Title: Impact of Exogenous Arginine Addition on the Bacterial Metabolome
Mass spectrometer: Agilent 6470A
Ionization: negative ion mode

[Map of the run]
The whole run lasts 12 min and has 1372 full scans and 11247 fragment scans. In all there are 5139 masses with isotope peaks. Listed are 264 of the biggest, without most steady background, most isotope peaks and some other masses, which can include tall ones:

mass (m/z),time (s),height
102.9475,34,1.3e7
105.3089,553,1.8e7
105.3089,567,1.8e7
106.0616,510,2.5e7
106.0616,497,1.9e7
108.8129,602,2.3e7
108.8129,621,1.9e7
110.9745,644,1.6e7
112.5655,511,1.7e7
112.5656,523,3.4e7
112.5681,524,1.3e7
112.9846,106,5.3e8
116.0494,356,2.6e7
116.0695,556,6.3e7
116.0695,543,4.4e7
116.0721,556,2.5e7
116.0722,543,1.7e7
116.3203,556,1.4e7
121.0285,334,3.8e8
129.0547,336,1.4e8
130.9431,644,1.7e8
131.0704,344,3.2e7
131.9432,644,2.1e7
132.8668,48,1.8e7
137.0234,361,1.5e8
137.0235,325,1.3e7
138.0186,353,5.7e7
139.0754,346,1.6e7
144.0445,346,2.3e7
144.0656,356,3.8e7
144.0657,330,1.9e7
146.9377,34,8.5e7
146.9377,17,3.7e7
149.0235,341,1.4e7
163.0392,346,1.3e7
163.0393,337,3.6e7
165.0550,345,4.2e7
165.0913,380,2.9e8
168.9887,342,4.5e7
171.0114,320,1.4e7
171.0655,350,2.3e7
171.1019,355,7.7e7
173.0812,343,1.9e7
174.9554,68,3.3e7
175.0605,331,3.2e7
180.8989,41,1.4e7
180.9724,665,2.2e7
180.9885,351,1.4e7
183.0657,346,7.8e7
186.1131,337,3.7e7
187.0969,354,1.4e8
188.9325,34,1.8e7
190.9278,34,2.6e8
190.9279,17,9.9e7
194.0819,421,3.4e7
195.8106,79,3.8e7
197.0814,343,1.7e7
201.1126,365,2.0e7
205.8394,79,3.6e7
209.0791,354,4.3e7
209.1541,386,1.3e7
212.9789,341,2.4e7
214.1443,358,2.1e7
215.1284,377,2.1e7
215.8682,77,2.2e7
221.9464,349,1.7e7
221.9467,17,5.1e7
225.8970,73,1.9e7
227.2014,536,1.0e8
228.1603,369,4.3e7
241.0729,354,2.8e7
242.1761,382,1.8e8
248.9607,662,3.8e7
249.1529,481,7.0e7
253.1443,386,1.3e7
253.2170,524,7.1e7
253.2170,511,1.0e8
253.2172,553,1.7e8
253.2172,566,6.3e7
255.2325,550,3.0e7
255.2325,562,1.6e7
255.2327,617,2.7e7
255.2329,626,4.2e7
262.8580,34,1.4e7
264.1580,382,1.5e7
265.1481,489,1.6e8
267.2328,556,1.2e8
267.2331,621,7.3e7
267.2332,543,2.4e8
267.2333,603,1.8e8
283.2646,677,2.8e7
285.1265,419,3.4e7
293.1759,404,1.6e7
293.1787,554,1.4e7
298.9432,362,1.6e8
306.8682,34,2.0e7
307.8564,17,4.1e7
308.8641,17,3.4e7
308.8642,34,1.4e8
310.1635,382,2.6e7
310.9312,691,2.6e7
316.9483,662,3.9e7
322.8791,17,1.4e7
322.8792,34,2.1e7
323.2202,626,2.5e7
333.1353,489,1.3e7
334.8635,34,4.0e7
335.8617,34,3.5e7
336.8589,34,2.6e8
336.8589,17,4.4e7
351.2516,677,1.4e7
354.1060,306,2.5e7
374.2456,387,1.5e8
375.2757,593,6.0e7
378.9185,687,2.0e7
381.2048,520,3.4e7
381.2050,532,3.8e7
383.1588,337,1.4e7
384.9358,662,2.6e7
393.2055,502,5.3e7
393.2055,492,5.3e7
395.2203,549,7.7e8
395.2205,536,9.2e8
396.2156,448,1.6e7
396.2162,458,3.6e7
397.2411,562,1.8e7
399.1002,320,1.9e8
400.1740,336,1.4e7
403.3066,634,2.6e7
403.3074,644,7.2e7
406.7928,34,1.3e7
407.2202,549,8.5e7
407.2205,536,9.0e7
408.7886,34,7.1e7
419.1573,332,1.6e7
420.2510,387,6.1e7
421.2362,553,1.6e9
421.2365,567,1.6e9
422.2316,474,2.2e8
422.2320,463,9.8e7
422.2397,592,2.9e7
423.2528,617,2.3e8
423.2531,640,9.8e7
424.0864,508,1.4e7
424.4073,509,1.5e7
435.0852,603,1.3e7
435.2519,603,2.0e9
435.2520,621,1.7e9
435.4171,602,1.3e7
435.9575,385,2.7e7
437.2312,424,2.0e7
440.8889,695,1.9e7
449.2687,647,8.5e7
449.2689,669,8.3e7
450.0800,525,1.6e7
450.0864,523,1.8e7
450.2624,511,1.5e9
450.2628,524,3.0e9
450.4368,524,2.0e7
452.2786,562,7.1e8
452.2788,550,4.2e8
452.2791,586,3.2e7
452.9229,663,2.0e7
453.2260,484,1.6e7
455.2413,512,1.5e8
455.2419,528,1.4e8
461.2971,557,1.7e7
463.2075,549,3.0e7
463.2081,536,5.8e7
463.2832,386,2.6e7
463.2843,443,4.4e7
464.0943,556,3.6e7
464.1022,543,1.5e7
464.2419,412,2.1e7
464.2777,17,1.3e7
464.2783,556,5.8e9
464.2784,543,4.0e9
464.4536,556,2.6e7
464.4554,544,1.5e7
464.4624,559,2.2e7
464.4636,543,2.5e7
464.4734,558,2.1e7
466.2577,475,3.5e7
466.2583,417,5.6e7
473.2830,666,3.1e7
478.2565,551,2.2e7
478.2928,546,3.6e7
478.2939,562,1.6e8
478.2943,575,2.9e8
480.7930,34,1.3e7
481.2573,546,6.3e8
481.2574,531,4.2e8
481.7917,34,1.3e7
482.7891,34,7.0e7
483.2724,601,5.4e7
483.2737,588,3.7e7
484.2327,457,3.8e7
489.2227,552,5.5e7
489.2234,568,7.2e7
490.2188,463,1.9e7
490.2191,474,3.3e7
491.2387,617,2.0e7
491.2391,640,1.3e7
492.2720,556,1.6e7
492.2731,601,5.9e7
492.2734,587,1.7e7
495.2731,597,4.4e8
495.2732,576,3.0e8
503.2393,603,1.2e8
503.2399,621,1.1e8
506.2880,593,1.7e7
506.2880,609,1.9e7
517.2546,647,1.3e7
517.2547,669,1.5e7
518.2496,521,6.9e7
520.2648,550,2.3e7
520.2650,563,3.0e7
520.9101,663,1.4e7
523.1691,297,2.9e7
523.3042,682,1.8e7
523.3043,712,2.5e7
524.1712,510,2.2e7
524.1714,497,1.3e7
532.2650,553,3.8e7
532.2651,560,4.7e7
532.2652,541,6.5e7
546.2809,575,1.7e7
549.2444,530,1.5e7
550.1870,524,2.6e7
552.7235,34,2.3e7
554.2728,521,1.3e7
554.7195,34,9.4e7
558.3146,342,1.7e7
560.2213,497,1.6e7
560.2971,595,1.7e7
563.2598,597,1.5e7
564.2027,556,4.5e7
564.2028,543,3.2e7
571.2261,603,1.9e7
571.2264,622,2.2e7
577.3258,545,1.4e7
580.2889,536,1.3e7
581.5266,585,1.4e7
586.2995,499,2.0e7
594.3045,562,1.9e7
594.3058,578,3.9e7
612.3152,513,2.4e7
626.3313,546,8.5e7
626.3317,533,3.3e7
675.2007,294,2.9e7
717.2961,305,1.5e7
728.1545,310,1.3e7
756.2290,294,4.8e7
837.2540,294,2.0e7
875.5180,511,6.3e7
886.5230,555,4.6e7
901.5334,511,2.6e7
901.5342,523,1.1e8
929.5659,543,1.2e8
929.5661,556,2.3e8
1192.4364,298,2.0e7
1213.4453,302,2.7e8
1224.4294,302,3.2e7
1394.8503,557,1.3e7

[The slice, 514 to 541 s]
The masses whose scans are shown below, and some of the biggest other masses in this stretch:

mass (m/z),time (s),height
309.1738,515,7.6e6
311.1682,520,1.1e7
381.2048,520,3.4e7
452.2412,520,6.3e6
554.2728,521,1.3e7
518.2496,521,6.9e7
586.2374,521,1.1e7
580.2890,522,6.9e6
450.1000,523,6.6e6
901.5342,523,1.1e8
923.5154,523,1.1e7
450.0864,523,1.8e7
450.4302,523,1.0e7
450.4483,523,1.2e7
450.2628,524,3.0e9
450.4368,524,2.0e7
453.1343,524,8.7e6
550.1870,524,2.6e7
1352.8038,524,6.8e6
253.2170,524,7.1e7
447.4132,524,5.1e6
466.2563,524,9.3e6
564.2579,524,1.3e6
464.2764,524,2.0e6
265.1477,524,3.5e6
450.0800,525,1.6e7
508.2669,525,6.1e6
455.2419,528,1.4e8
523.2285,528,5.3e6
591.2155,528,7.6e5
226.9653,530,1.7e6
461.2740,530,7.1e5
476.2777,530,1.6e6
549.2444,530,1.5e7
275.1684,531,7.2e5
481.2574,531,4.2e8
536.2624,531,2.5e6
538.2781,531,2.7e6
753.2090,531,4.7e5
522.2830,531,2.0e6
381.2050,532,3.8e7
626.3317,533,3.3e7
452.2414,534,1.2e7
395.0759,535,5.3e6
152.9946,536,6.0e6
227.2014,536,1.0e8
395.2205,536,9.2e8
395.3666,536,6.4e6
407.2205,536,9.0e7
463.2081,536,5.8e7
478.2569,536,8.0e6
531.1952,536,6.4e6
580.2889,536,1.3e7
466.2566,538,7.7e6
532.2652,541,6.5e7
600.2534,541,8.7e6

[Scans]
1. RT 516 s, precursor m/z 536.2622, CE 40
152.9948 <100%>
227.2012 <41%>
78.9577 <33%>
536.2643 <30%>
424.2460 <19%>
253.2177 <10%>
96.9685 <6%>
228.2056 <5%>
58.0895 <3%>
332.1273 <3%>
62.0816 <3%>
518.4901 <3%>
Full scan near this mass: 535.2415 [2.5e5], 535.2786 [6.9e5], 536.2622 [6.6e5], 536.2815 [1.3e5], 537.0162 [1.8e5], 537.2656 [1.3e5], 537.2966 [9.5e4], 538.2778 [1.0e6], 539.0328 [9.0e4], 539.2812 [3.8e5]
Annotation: Probably PS 18:1, C24H44NO10P, as [M-H]-.
Fragment ions: 536.2643 precursor | 424.2460 C19H39NO7P- | 227.2012 C14H27O2- | 152.9948 C3H6O5P- | 96.9685 H2O4P- | 78.9577 O3P-

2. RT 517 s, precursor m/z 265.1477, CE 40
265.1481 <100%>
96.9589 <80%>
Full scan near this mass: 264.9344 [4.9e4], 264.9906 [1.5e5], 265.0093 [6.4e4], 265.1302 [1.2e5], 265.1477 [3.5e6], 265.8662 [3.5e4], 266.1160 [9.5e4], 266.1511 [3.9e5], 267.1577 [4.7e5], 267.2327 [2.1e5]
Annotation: Tentative formulas, best first: C12H25O4S-, score 0.74. If right, neutral C12H26O4S, [M-H]-.

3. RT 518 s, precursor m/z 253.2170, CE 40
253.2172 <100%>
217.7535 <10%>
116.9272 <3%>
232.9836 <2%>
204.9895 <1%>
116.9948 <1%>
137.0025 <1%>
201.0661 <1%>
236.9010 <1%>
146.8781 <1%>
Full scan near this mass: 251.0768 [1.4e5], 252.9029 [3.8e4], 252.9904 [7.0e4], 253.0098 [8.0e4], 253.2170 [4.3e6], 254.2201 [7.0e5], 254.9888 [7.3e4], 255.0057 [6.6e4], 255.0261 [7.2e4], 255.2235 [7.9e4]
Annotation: Ion formula probably C16H29O2-. May be an in-source fragment.

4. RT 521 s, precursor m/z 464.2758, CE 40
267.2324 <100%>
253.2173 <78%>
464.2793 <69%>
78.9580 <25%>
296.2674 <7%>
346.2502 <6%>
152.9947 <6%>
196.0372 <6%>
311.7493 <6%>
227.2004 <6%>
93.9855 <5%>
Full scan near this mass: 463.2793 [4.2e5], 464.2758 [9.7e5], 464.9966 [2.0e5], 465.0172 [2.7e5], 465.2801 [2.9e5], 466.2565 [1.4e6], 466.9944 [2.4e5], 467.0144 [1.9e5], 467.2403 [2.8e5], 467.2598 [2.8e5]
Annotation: lysophosphatidylethanolamine; LPE 17:1; C22H44NO7P; [M-H]-.
Fragment ions: 464.2793 precursor | 346.2502 C18H37NO3P- | 267.2324 C17H31O2- | 227.2004 C14H27O2- | 196.0372 C5H11NO5P- | 152.9947 C3H6O5P- | 78.9580 O3P-

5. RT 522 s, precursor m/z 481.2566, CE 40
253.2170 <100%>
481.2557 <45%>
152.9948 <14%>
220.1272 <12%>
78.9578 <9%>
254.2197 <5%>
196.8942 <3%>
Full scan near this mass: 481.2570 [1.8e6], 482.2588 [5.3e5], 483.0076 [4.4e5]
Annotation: Ion formula C22H42O9P-; adduct and structure open.
Fragment ions: 481.2557 precursor | 253.2170 C16H29O2- | 152.9948 C3H6O5P- | 78.9578 O3P-

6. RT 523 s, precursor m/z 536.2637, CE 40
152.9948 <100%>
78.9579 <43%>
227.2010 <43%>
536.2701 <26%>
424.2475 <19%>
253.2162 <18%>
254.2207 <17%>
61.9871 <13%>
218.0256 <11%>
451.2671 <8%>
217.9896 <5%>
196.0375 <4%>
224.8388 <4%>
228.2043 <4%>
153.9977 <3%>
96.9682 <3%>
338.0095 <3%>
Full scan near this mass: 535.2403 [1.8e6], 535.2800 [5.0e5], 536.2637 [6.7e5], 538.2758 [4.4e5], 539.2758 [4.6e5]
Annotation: Ion formula C24H43NO10P-; adduct and structure open. Likely class: Glycerophospholipids.
Fragment ions: 253.2162 C16H29O2- | 227.2010 C14H27O2- | 196.0375 C5H11NO5P- | 152.9948 C3H6O5P- | 78.9579 O3P-

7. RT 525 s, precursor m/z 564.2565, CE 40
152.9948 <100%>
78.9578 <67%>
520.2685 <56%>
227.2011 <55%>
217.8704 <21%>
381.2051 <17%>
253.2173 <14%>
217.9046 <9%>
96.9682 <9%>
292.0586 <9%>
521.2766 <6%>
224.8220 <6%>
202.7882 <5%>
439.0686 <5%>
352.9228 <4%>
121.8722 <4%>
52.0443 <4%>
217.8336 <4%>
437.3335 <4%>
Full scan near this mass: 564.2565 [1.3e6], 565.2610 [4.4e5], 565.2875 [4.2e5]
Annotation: Ion formula probably C25H43NO11P-.
Fragment ions: 381.2051 C24H29O4- | 227.2011 C14H27O2- | 152.9948 C3H6O5P- | 96.9682 H2O4P- | 78.9578 O3P-

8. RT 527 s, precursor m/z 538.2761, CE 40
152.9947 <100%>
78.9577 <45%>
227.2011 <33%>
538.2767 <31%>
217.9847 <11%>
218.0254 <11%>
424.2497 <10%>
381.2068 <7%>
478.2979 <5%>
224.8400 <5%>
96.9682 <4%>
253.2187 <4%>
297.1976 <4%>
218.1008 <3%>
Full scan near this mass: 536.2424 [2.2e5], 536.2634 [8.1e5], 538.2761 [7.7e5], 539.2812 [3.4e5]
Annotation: Ion formula C24H45NO10P-; adduct and structure open. Likely class: Glycerophospholipids.
Fragment ions: 538.2767 precursor | 227.2011 C14H27O2- | 217.9847 C6H5NO6P- | 152.9947 C3H6O5P- | 78.9577 O3P-

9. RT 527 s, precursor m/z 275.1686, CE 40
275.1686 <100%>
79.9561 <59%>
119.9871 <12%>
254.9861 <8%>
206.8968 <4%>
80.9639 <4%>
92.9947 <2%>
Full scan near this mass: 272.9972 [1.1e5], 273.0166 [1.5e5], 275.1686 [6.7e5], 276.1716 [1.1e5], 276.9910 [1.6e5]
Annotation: Tentatively tetradec-1-ene-1-sulfonic acid, CCCCCCCCCCCCC=CS(=O)(=O)O or a related isomer (C14H28O3S, [M-H]-). Likely class: Organic sulfonic acids and derivatives.
Fragment ions: 275.1686 precursor | 80.9639 HO3S-

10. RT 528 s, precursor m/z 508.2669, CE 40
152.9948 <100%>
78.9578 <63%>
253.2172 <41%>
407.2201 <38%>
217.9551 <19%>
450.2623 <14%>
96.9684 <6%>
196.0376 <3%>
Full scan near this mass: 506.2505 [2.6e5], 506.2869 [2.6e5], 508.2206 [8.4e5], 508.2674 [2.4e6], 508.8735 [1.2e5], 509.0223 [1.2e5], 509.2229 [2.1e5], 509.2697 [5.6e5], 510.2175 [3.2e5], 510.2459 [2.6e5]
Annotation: Ion formula C23H43NO9P-; adduct and structure open. Likely class: Glycerophospholipids.
Fragment ions: 450.2623 C21H41NO7P- | 152.9948 C3H6O5P- | 96.9684 H2O4P- | 78.9578 O3P-

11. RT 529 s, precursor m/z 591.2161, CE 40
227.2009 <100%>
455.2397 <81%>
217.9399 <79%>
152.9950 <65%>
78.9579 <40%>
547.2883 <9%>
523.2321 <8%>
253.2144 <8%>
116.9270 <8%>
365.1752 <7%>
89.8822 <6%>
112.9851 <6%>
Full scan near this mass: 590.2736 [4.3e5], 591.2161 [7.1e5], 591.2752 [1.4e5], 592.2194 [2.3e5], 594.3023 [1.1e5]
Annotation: Tentative formulas, best first: C21H40N2O15P-, score 0.12.

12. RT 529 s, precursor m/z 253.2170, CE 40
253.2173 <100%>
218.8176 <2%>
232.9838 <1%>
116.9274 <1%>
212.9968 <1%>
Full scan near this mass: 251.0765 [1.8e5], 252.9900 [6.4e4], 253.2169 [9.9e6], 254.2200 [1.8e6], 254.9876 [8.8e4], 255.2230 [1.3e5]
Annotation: Ion formula probably C16H29O2-. May be an in-source fragment.

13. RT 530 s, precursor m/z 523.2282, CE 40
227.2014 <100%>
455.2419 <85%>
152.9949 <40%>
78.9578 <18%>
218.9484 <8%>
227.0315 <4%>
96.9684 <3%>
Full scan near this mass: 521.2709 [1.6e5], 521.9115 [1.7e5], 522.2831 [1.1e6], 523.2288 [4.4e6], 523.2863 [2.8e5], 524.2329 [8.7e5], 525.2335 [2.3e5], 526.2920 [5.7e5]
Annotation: A weak lead: LPG 14:0, C20H41O9P, [M-H+HCOONa]-. This ion alone may not settle the call.
Fragment ions: 227.2014 C14H27O2- | 78.9578 O3P-

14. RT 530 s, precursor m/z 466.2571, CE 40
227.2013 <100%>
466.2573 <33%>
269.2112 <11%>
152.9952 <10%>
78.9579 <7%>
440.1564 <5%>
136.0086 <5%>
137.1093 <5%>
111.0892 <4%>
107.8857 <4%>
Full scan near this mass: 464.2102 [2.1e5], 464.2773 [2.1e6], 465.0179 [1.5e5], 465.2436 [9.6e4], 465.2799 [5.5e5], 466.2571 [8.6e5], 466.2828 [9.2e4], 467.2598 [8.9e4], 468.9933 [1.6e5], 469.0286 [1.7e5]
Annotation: Ion C21H41NO8P-, likely [M-H]- of C21H42NO8P; structure open. Likely class: Glycerophospholipids.
Fragment ions: 466.2573 precursor | 269.2112 C16H29O3- | 227.2013 C14H27O2- | 152.9952 C3H6O5P- | 78.9579 O3P-

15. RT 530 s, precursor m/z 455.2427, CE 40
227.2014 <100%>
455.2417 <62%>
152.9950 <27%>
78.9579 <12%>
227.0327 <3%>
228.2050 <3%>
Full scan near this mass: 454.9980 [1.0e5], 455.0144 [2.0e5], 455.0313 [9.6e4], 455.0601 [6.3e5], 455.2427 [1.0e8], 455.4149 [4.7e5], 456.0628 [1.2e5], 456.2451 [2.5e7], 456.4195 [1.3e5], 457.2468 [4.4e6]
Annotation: Elutes with scan 13, and the two masses fit one molecule, C20H41O9P, as [M-H+HCOONa]- there and [M-H]- here. [M-H]- of LPG 14:0, C20H41O9P (rule-based lipid annotation). The spectrum gives chain length, not branching or attachment site.
Fragment ions: 455.2417 precursor | 227.2014 C14H27O2- | 152.9950 C3H6O5P- | 78.9579 O3P-

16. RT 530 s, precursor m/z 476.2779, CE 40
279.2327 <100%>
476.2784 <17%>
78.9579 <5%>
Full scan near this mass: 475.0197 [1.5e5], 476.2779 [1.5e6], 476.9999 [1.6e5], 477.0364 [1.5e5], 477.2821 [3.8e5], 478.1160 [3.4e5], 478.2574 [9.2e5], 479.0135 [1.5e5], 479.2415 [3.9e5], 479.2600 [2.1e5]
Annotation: [M-H]- of LPE 18:2, C23H44NO7P (rule-based lipid annotation). The chain is known only by its carbons and double bonds.
Fragment ions: 476.2784 precursor | 279.2327 C18H31O2- | 78.9579 O3P-

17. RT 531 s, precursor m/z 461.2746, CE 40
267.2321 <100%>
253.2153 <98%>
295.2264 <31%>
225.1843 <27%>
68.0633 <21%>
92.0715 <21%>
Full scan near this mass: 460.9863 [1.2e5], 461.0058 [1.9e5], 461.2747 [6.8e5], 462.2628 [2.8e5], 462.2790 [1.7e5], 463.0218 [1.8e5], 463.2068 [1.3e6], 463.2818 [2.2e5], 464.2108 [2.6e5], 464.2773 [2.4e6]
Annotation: Ion formula probably C23H41O9-.
Fragment ions: 295.2264 C18H31O3- | 267.2321 C17H31O2- | 253.2153 C16H29O2- | 225.1843 C14H25O2-

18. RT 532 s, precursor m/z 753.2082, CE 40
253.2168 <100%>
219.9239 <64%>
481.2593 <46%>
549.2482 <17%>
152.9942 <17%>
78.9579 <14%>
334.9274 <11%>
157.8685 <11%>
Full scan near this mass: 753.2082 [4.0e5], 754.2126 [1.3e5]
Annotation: Tentative formulas, best first: C34H43O15P2-, score 0.69. If right, neutral C34H44O15P2, [M-H]-. Assuming C34H43O15P2-: fragment formulas: 481.2593 C29H37O6-, 253.2168 C16H29O2-, 152.9942 C3H6O5P-, 78.9579 O3P-.

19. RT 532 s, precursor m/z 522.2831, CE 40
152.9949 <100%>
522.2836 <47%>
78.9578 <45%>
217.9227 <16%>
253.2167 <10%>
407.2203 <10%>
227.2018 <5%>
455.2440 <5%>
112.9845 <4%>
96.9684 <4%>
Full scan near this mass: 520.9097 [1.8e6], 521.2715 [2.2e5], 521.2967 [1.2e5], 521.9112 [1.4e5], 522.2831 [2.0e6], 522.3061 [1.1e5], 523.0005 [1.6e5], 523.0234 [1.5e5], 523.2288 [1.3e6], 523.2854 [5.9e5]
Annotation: Elutes with scan 16, and the two masses fit one molecule, C23H44NO7P, as [M-H]- there and [M+HCOO]- here. The ion is then C24H45NO9P-.
Fragment ions: 522.2836 precursor | 253.2167 C16H29O2- | 152.9949 C3H6O5P- | 78.9578 O3P-

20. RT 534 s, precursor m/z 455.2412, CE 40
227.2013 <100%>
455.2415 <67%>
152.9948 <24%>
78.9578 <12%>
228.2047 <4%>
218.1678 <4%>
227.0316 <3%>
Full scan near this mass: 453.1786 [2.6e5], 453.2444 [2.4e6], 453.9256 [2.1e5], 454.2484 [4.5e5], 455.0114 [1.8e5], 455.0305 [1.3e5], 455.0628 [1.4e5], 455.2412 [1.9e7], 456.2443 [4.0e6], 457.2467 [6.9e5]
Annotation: Comes out with scan 13, and the two masses fit one molecule, C20H41O9P, as [M-H+HCOONa]- there and [M-H]- here. lysophosphatidylglycerol; LPG 14:0; C20H41O9P; [M-H]-. Branching and the place of the chain on the backbone are not determined.
Fragment ions: 455.2415 precursor | 227.2013 C14H27O2- | 152.9948 C3H6O5P- | 78.9578 O3P-

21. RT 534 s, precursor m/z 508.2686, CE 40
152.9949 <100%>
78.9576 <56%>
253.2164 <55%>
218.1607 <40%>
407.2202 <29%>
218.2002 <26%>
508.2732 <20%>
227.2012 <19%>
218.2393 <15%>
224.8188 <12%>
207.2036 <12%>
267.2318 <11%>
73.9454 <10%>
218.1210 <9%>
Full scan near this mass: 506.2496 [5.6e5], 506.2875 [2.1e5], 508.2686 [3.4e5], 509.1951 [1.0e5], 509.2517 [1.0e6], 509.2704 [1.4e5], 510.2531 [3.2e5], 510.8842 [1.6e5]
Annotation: Ion formula C23H43NO9P-; adduct and structure open. Likely class: Glycerophospholipids.
Fragment ions: 267.2318 C17H31O2- | 253.2164 C16H29O2- | 227.2012 C14H27O2- | 152.9949 C3H6O5P- | 78.9576 O3P-

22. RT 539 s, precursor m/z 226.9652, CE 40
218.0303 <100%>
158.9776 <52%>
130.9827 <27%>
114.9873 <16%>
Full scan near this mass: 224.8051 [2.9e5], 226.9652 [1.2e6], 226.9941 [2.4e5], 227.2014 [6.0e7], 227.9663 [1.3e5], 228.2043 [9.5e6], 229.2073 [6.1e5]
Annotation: Likely inorganic or metal-containing ion. The spectrum may be mixed.

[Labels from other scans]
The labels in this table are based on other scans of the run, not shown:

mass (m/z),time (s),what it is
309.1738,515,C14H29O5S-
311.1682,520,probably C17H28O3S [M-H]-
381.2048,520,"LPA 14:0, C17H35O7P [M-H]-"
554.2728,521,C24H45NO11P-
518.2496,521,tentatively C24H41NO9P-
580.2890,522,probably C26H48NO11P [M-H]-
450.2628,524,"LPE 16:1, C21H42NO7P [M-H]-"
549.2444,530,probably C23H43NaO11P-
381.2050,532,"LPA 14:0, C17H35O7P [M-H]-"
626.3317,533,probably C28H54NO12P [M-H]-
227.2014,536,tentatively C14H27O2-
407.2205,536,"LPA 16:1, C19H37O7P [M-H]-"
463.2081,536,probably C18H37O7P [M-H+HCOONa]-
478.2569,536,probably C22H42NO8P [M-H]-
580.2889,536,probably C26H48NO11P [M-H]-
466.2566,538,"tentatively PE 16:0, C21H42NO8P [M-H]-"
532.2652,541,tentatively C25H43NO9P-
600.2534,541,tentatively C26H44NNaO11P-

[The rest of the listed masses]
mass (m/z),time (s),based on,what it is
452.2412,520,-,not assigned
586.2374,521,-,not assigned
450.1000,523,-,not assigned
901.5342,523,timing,probably [2M-H]- of the molecule that gives 450.2628 (LPE 16:1)
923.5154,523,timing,probably [2M+Na-2H]- of the molecule that gives 450.2628 (LPE 16:1)
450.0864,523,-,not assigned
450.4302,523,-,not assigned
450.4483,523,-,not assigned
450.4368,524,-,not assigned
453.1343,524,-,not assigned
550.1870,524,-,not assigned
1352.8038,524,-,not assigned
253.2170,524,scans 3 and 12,tentatively C16H29O2-
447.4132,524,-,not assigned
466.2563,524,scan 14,probably C21H42NO8P [M-H]-
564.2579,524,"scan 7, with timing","tentatively C25H43NO11P-, though it may just be [M+CF3COO]- of the molecule that gives 450.2628 (LPE 16:1)"
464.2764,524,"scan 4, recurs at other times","LPE 17:1, C22H44NO7P [M-H]- (perhaps background, or a peak's tail)"
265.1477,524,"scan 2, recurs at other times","not assigned (perhaps background, or a peak's tail)"
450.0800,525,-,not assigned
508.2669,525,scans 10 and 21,C23H43NO9P-
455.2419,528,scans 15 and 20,"LPG 14:0, C20H41O9P [M-H]-"
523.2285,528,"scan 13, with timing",probably [M-H+HCOONa]- of the molecule that gives 455.2419 (LPG 14:0)
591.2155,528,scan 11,not assigned
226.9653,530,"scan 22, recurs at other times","probably an inorganic or metal-containing ion (perhaps background, or a peak's tail)"
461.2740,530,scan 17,tentatively C23H41O9-
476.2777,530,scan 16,"LPE 18:2, C23H44NO7P [M-H]-"
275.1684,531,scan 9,"tentatively tetradec-1-ene-1-sulfonic acid or an isomer, C14H28O3S [M-H]-, usually a lab contaminant"
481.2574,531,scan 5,C22H42O9P-
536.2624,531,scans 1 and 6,"likely PS 18:1, C24H44NO10P [M-H]-"
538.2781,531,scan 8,C24H45NO10P-
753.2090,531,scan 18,not assigned
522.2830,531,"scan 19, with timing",probably [M+HCOO]- of the molecule that gives 476.2777 (LPE 18:2)
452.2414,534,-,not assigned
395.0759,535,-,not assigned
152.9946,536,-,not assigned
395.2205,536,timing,probably [M-H]- of the molecule that gives 463.2081 (C18H37O7P)
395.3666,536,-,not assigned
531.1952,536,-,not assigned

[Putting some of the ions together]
- At 524 s, 3 masses probably come from one molecule, LPE 16:1 (C21H42NO7P): 450.2628 [M-H]-, 901.5342 [2M-H]- and 923.5154 [2M+Na-2H]-.
- At 528 s, 2 masses probably come from one molecule, LPG 14:0 (C20H41O9P): 455.2419 [M-H]- and 523.2285 [M-H+HCOONa]-.
- At 530 s, 2 masses probably come from one molecule, LPE 18:2 (C23H44NO7P): 476.2777 [M-H]- and 522.2830 [M+HCOO]-.
- At 536 s, 2 masses probably come from one molecule, C18H37O7P: 463.2081 [M-H+HCOONa]- and 395.2205 [M-H]-.